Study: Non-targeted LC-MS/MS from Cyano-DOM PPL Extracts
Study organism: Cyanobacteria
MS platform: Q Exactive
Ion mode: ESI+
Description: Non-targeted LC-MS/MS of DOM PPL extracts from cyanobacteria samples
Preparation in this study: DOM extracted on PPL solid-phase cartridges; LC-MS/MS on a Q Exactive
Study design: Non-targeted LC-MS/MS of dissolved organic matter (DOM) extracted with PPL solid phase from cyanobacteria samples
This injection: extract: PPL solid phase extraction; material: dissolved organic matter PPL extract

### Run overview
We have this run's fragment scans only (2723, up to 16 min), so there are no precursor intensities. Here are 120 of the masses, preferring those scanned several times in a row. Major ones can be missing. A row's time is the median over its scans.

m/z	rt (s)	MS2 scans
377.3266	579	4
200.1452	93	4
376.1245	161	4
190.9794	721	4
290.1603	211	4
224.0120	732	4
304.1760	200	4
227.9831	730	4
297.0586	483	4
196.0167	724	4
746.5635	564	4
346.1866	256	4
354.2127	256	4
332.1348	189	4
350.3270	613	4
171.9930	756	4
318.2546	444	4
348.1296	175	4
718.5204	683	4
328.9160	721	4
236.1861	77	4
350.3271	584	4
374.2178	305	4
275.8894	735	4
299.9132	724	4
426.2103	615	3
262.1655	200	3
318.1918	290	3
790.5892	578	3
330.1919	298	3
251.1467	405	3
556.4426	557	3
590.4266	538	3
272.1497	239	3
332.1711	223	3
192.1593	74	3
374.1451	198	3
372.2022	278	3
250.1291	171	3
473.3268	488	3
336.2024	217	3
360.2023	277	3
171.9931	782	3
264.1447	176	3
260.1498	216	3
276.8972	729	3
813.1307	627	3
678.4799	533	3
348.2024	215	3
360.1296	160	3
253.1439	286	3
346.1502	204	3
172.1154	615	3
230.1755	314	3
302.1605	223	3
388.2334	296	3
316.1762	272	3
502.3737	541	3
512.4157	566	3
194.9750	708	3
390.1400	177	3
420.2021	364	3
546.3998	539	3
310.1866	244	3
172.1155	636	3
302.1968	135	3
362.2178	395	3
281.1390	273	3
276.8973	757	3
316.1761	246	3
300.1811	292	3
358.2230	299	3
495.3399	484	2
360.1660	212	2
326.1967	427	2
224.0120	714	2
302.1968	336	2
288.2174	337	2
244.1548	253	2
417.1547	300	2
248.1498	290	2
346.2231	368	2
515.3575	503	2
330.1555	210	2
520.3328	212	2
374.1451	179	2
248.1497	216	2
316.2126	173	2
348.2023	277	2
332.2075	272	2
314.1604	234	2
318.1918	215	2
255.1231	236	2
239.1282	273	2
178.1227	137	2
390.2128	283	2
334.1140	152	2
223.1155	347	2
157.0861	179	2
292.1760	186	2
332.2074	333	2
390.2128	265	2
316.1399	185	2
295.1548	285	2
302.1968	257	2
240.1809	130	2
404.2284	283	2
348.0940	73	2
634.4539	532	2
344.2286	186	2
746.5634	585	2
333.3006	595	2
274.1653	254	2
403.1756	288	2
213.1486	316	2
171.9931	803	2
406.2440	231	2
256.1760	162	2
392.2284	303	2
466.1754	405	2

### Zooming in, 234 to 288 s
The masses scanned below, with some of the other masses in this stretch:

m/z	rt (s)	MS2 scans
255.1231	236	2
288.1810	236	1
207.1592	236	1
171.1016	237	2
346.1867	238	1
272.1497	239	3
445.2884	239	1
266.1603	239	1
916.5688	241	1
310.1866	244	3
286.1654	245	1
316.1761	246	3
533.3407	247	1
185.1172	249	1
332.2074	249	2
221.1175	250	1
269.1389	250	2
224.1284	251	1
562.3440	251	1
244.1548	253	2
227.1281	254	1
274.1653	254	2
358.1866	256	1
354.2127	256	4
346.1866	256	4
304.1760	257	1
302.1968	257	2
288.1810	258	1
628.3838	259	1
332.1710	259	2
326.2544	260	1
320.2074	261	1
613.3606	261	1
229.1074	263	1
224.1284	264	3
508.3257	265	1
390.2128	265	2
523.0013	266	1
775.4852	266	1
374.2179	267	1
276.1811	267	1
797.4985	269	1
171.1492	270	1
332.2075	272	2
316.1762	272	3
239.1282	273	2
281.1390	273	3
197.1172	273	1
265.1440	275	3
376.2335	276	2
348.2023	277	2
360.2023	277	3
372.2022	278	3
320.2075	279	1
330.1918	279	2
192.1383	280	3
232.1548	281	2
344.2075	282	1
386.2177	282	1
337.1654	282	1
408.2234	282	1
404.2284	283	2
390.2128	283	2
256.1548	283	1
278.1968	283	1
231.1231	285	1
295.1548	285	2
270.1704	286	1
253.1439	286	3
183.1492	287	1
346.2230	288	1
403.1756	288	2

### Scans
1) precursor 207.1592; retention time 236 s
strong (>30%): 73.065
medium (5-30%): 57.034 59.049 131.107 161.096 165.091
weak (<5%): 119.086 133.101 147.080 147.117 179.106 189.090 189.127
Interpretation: Assigned ions: 131.107 C7H15O2+, 73.065 C4H9O+, 59.049 C3H7O+, 57.034 C3H5O+. Ion C10H23O4+, likely [M+H]+ of C10H22O4; structure open. Class: Organooxygen compounds.
Structure candidates for C10H22O4 [M+H]+, most likely first: 44% COCC(C)OCC(C)OCC(C)O | 4% 2-[2-(2-methoxypropoxy)propoxy]propan-1-ol, COC(C)COC(C)COC(C)CO | 52% something else

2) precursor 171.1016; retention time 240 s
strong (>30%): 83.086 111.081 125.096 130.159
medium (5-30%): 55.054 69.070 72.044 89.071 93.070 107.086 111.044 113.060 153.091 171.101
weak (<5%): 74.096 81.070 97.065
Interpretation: Neutral losses: H2O to 153.091, CH2O2 to 125.096, C2H4O2 to 111.081, CH2O2 + H2O to 107.086. Assigned ions: 125.096 C8H13O+, 111.081 C7H11O+, 93.070 C7H9+, 83.086 C6H11+. Ion C9H15O3+, likely [M+H]+ of C9H14O3; structure open.

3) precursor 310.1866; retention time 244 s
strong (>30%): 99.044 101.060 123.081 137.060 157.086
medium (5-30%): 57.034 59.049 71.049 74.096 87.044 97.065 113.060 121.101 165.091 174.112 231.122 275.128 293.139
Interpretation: Assigned product ions: 137.060 C8H9O2+, 123.081 C8H11O+, 99.044 C5H7O2+. Ion C13H28NO7+, likely [M+NH4]+ of C13H24O7; structure open.

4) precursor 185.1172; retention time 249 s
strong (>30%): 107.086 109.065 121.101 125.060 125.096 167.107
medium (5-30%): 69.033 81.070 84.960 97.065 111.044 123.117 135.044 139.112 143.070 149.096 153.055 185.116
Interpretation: Fragments: 167.107 C10H15O2+, 125.096 C8H13O+, 125.060 C7H9O2+, 121.101 C9H13+, 109.065 C7H9O+, 107.086 C8H11+. Ion C10H17O3+, likely [M+H]+ of C10H16O3; structure open.

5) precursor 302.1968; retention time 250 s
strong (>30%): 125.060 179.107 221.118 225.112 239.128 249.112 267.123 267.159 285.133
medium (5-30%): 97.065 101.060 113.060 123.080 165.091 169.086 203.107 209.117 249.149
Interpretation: Neutral losses: H2O + NH3 to 267.159. Assigned product ions: 267.159 C15H23O4+, 239.128 C13H19O4+, 221.118 C13H17O3+, 125.060 C7H9O2+. Ion C15H28NO5+, likely [M+NH4]+ of C15H24O5; structure open.

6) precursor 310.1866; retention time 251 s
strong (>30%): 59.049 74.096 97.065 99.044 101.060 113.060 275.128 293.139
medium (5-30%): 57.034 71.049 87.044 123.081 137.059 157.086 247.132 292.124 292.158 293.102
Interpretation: Tentative composition C13H28NO7+.

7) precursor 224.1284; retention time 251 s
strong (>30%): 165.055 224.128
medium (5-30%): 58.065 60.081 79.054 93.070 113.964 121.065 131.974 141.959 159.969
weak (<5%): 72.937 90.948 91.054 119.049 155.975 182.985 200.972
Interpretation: Neutral losses: C3H9N to 165.055. The ion is C12H18NO3+. A better scan would help confirm this.

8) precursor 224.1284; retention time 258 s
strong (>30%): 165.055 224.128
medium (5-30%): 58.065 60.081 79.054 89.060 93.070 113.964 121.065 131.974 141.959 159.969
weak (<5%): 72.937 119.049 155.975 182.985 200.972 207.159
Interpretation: Neutral losses: C3H9N to 165.055. The ion is C12H18NO3+.

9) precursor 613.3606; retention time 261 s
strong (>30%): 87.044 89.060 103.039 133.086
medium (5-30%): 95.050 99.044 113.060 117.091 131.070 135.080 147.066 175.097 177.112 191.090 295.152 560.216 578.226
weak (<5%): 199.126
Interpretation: Small ions: 133.086 C6H13O3+, 131.070 C6H11O3+, 103.039 C4H7O3+, 89.060 C4H9O2+, 87.044 C4H7O2+. No confident formula. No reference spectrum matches.

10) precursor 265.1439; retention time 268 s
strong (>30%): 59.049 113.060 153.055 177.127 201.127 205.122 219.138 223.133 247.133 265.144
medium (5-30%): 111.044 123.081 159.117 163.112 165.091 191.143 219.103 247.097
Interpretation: The ion is C15H21O4+.

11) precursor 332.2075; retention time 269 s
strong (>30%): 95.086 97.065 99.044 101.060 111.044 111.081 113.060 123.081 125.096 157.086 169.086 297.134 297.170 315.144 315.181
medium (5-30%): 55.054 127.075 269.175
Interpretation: Neutral losses: NH3 to 315.181, H2O + NH3 to 297.170. The ion is C16H30NO6+. A better scan would help confirm this.

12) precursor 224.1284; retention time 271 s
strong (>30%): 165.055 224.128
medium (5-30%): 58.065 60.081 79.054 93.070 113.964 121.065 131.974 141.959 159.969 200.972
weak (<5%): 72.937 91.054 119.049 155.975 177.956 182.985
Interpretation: Neutral losses: C3H9N to 165.055. Fragments: 165.055 C9H9O3+, 121.065 C8H9O+, 93.070 C7H9+, 79.054 C6H7+, 60.081 C3H10N+, 58.065 C3H8N+. The ion is C12H18NO3+.

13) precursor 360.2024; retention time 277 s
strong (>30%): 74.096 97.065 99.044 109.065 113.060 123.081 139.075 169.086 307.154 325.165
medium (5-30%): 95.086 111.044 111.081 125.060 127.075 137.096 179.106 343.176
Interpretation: The ion is C17H30NO7+.

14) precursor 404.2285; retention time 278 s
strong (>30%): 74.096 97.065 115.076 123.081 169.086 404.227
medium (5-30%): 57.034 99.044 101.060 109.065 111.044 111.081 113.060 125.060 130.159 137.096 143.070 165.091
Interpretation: The ion is C19H34NO8+.

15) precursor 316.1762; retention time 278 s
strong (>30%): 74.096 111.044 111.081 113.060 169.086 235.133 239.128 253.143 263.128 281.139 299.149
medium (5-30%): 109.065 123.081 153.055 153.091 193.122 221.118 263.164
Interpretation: The ion is C15H26NO6+.

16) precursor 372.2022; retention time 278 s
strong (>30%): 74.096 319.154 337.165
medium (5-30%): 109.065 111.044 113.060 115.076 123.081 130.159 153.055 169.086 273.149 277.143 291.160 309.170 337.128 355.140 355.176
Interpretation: The ion is C18H30NO7+.

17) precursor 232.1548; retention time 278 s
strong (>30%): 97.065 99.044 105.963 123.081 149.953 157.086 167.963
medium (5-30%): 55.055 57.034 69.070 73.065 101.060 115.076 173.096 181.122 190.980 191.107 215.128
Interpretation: Ion C11H22NO4+, likely [M+NH4]+ of C11H18O4; structure open.

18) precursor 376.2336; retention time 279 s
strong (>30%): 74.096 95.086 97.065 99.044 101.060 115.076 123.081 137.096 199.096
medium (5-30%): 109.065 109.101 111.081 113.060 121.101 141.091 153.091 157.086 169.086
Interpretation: The ion is C18H34NO7+.

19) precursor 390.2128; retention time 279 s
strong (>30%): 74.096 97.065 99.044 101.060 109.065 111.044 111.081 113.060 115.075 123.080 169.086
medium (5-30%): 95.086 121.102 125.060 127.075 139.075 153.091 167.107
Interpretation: The ion is C18H32NO8+.

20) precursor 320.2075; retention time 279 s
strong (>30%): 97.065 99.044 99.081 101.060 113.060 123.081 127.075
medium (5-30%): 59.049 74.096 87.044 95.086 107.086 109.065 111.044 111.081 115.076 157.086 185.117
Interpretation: Fragments: 113.060 C6H9O2+, 99.081 C6H11O+, 97.065 C6H9O+. Ion C15H30NO6+, likely [M+NH4]+ of C15H26O6; structure open.
Structure candidates for C15H26O6 [M+NH4]+, most likely first: 21% CC1(C)OCC(C2OC(C)(C)OC2C2COC(C)(C)O2)O1 | 79% something else

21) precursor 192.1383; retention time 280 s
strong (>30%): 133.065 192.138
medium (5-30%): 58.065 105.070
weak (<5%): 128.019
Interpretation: The ion is C12H18NO+.

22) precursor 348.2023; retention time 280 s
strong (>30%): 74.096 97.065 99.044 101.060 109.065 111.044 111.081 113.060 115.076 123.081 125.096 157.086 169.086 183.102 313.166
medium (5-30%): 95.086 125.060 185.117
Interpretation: The ion is C16H30NO7+.

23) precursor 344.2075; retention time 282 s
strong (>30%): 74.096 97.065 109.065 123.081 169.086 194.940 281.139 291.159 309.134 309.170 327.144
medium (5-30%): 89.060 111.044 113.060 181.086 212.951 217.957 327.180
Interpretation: The ion is C17H30NO6+.

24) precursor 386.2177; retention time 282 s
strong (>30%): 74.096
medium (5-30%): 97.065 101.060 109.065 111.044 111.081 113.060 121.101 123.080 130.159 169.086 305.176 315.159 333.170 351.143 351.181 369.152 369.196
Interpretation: Fragment formulas: 351.181 C19H27O6+, 333.170 C19H25O5+, 111.044 C6H7O2+. The ion is C19H32NO7+.

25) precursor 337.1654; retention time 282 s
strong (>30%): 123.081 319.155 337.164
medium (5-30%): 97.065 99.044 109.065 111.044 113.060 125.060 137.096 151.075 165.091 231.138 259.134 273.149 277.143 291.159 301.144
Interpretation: The ion is C18H25O6+.

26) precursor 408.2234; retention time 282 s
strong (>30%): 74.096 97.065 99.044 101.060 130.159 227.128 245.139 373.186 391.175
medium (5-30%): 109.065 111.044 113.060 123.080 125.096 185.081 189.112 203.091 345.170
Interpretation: Peaks explained: 373.186 C18H29O8+, 245.139 C12H21O5+, 227.128 C12H19O4+, 101.060 C5H9O2+, 99.044 C5H7O2+, 97.065 C6H9O+. The ion is C18H34NO9+.

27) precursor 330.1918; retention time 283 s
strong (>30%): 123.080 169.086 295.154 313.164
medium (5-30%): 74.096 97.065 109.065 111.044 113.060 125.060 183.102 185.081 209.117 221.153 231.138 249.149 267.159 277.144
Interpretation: The ion is C16H28NO6+.

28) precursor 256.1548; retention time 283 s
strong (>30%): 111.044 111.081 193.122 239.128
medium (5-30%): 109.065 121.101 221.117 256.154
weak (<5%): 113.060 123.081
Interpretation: Assigned ions: 239.128 C13H19O4+, 193.122 C12H17O2+, 111.081 C7H11O+, 111.044 C6H7O2+. The ion is C13H22NO4+.

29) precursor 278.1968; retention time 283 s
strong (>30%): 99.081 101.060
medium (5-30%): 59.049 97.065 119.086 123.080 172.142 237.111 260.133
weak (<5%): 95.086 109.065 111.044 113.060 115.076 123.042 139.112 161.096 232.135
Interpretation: Ion C13H28NO5+, likely [M+NH4]+ of C13H24O5; structure open.

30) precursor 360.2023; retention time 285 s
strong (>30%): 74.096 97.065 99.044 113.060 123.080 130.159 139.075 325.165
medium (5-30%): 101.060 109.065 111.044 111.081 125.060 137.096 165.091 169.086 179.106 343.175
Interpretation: Fragment formulas: 325.165 C17H25O6+, 139.075 C8H11O2+, 123.080 C8H11O+, 113.060 C6H9O2+, 99.044 C5H7O2+, 97.065 C6H9O+. The ion is C17H30NO7+.

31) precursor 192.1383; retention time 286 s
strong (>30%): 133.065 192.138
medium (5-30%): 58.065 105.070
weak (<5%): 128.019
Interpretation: The ion is C12H18NO+.

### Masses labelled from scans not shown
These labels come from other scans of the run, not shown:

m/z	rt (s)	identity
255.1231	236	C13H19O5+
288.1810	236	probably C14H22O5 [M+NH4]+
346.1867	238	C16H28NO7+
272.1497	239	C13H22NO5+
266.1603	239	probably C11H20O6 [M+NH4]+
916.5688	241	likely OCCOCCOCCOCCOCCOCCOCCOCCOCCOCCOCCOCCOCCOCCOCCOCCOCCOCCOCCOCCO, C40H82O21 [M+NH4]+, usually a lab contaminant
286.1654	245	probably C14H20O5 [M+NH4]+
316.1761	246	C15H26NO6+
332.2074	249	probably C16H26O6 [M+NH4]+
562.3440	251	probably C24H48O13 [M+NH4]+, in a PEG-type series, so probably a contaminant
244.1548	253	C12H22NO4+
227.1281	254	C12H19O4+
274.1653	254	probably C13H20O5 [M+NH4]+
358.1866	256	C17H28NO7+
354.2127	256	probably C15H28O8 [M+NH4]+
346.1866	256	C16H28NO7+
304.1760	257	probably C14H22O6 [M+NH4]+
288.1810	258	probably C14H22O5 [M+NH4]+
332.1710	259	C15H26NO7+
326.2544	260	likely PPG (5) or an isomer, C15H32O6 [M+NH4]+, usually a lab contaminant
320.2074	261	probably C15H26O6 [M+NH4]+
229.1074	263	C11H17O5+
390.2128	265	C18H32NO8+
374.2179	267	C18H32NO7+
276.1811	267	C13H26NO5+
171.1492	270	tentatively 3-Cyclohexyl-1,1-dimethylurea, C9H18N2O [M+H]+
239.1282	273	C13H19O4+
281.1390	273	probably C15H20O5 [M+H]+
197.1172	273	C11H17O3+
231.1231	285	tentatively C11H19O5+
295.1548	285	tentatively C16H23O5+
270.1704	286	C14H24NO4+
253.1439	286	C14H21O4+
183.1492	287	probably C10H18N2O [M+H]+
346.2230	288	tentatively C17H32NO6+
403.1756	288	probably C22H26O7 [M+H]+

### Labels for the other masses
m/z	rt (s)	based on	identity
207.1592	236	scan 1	probably C10H22O4 [M+H]+
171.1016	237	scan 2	probably C9H14O3 [M+H]+
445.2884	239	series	likely an ethoxylated polymer, one of a series 44.026 Da apart in neutral mass
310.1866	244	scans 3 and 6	probably C13H24O7 [M+NH4]+
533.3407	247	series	likely an ethoxylated polymer, one of a series 44.026 Da apart in neutral mass
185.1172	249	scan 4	probably C10H16O3 [M+H]+
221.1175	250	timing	probably [M+H-2H2O]+ of the molecule that gives 274.1653 (C13H20O5)
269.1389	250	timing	probably [M+H]+ of the molecule that gives 286.1654 (C14H20O5)
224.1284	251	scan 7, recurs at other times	probably C12H18NO3+ (perhaps background, or a peak's tail)
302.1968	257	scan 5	probably C15H24O5 [M+NH4]+
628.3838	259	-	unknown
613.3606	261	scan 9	unknown
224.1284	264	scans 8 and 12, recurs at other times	probably C12H18NO3+ (perhaps background, or a peak's tail)
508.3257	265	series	likely an ethoxylated polymer, one of a series 44.026 Da apart in neutral mass
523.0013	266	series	likely an ethoxylated polymer, one of a series 44.026 Da apart in neutral mass
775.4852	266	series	likely an ethoxylated polymer, one of a series 44.026 Da apart in neutral mass
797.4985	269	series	likely an ethoxylated polymer, one of a series 44.026 Da apart in neutral mass
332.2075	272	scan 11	probably C16H30NO6+
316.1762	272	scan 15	C15H26NO6+
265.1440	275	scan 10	C15H21O4+
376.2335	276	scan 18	C18H34NO7+
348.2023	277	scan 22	C16H30NO7+
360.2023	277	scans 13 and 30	C17H30NO7+
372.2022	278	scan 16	C18H30NO7+
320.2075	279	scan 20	probably C15H26O6 [M+NH4]+
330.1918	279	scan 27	C16H28NO6+
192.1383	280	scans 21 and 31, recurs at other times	C12H18NO+ (perhaps background, or a peak's tail)
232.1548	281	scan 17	probably C11H18O4 [M+NH4]+
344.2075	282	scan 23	C17H30NO6+
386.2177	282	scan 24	C19H32NO7+
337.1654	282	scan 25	C18H25O6+
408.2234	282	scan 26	C18H34NO9+
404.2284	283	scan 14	C19H34NO8+
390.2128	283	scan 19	C18H32NO8+
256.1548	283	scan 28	C13H22NO4+
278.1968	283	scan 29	probably C13H24O5 [M+NH4]+

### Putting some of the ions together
- At 245 s, 2 masses probably come from one molecule, C14H20O5: 286.1654 [M+NH4]+ and 269.1389 [M+H]+.
- At 254 s, 2 masses probably come from one molecule, C13H20O5: 274.1653 [M+NH4]+ and 221.1175 [M+H-2H2O]+.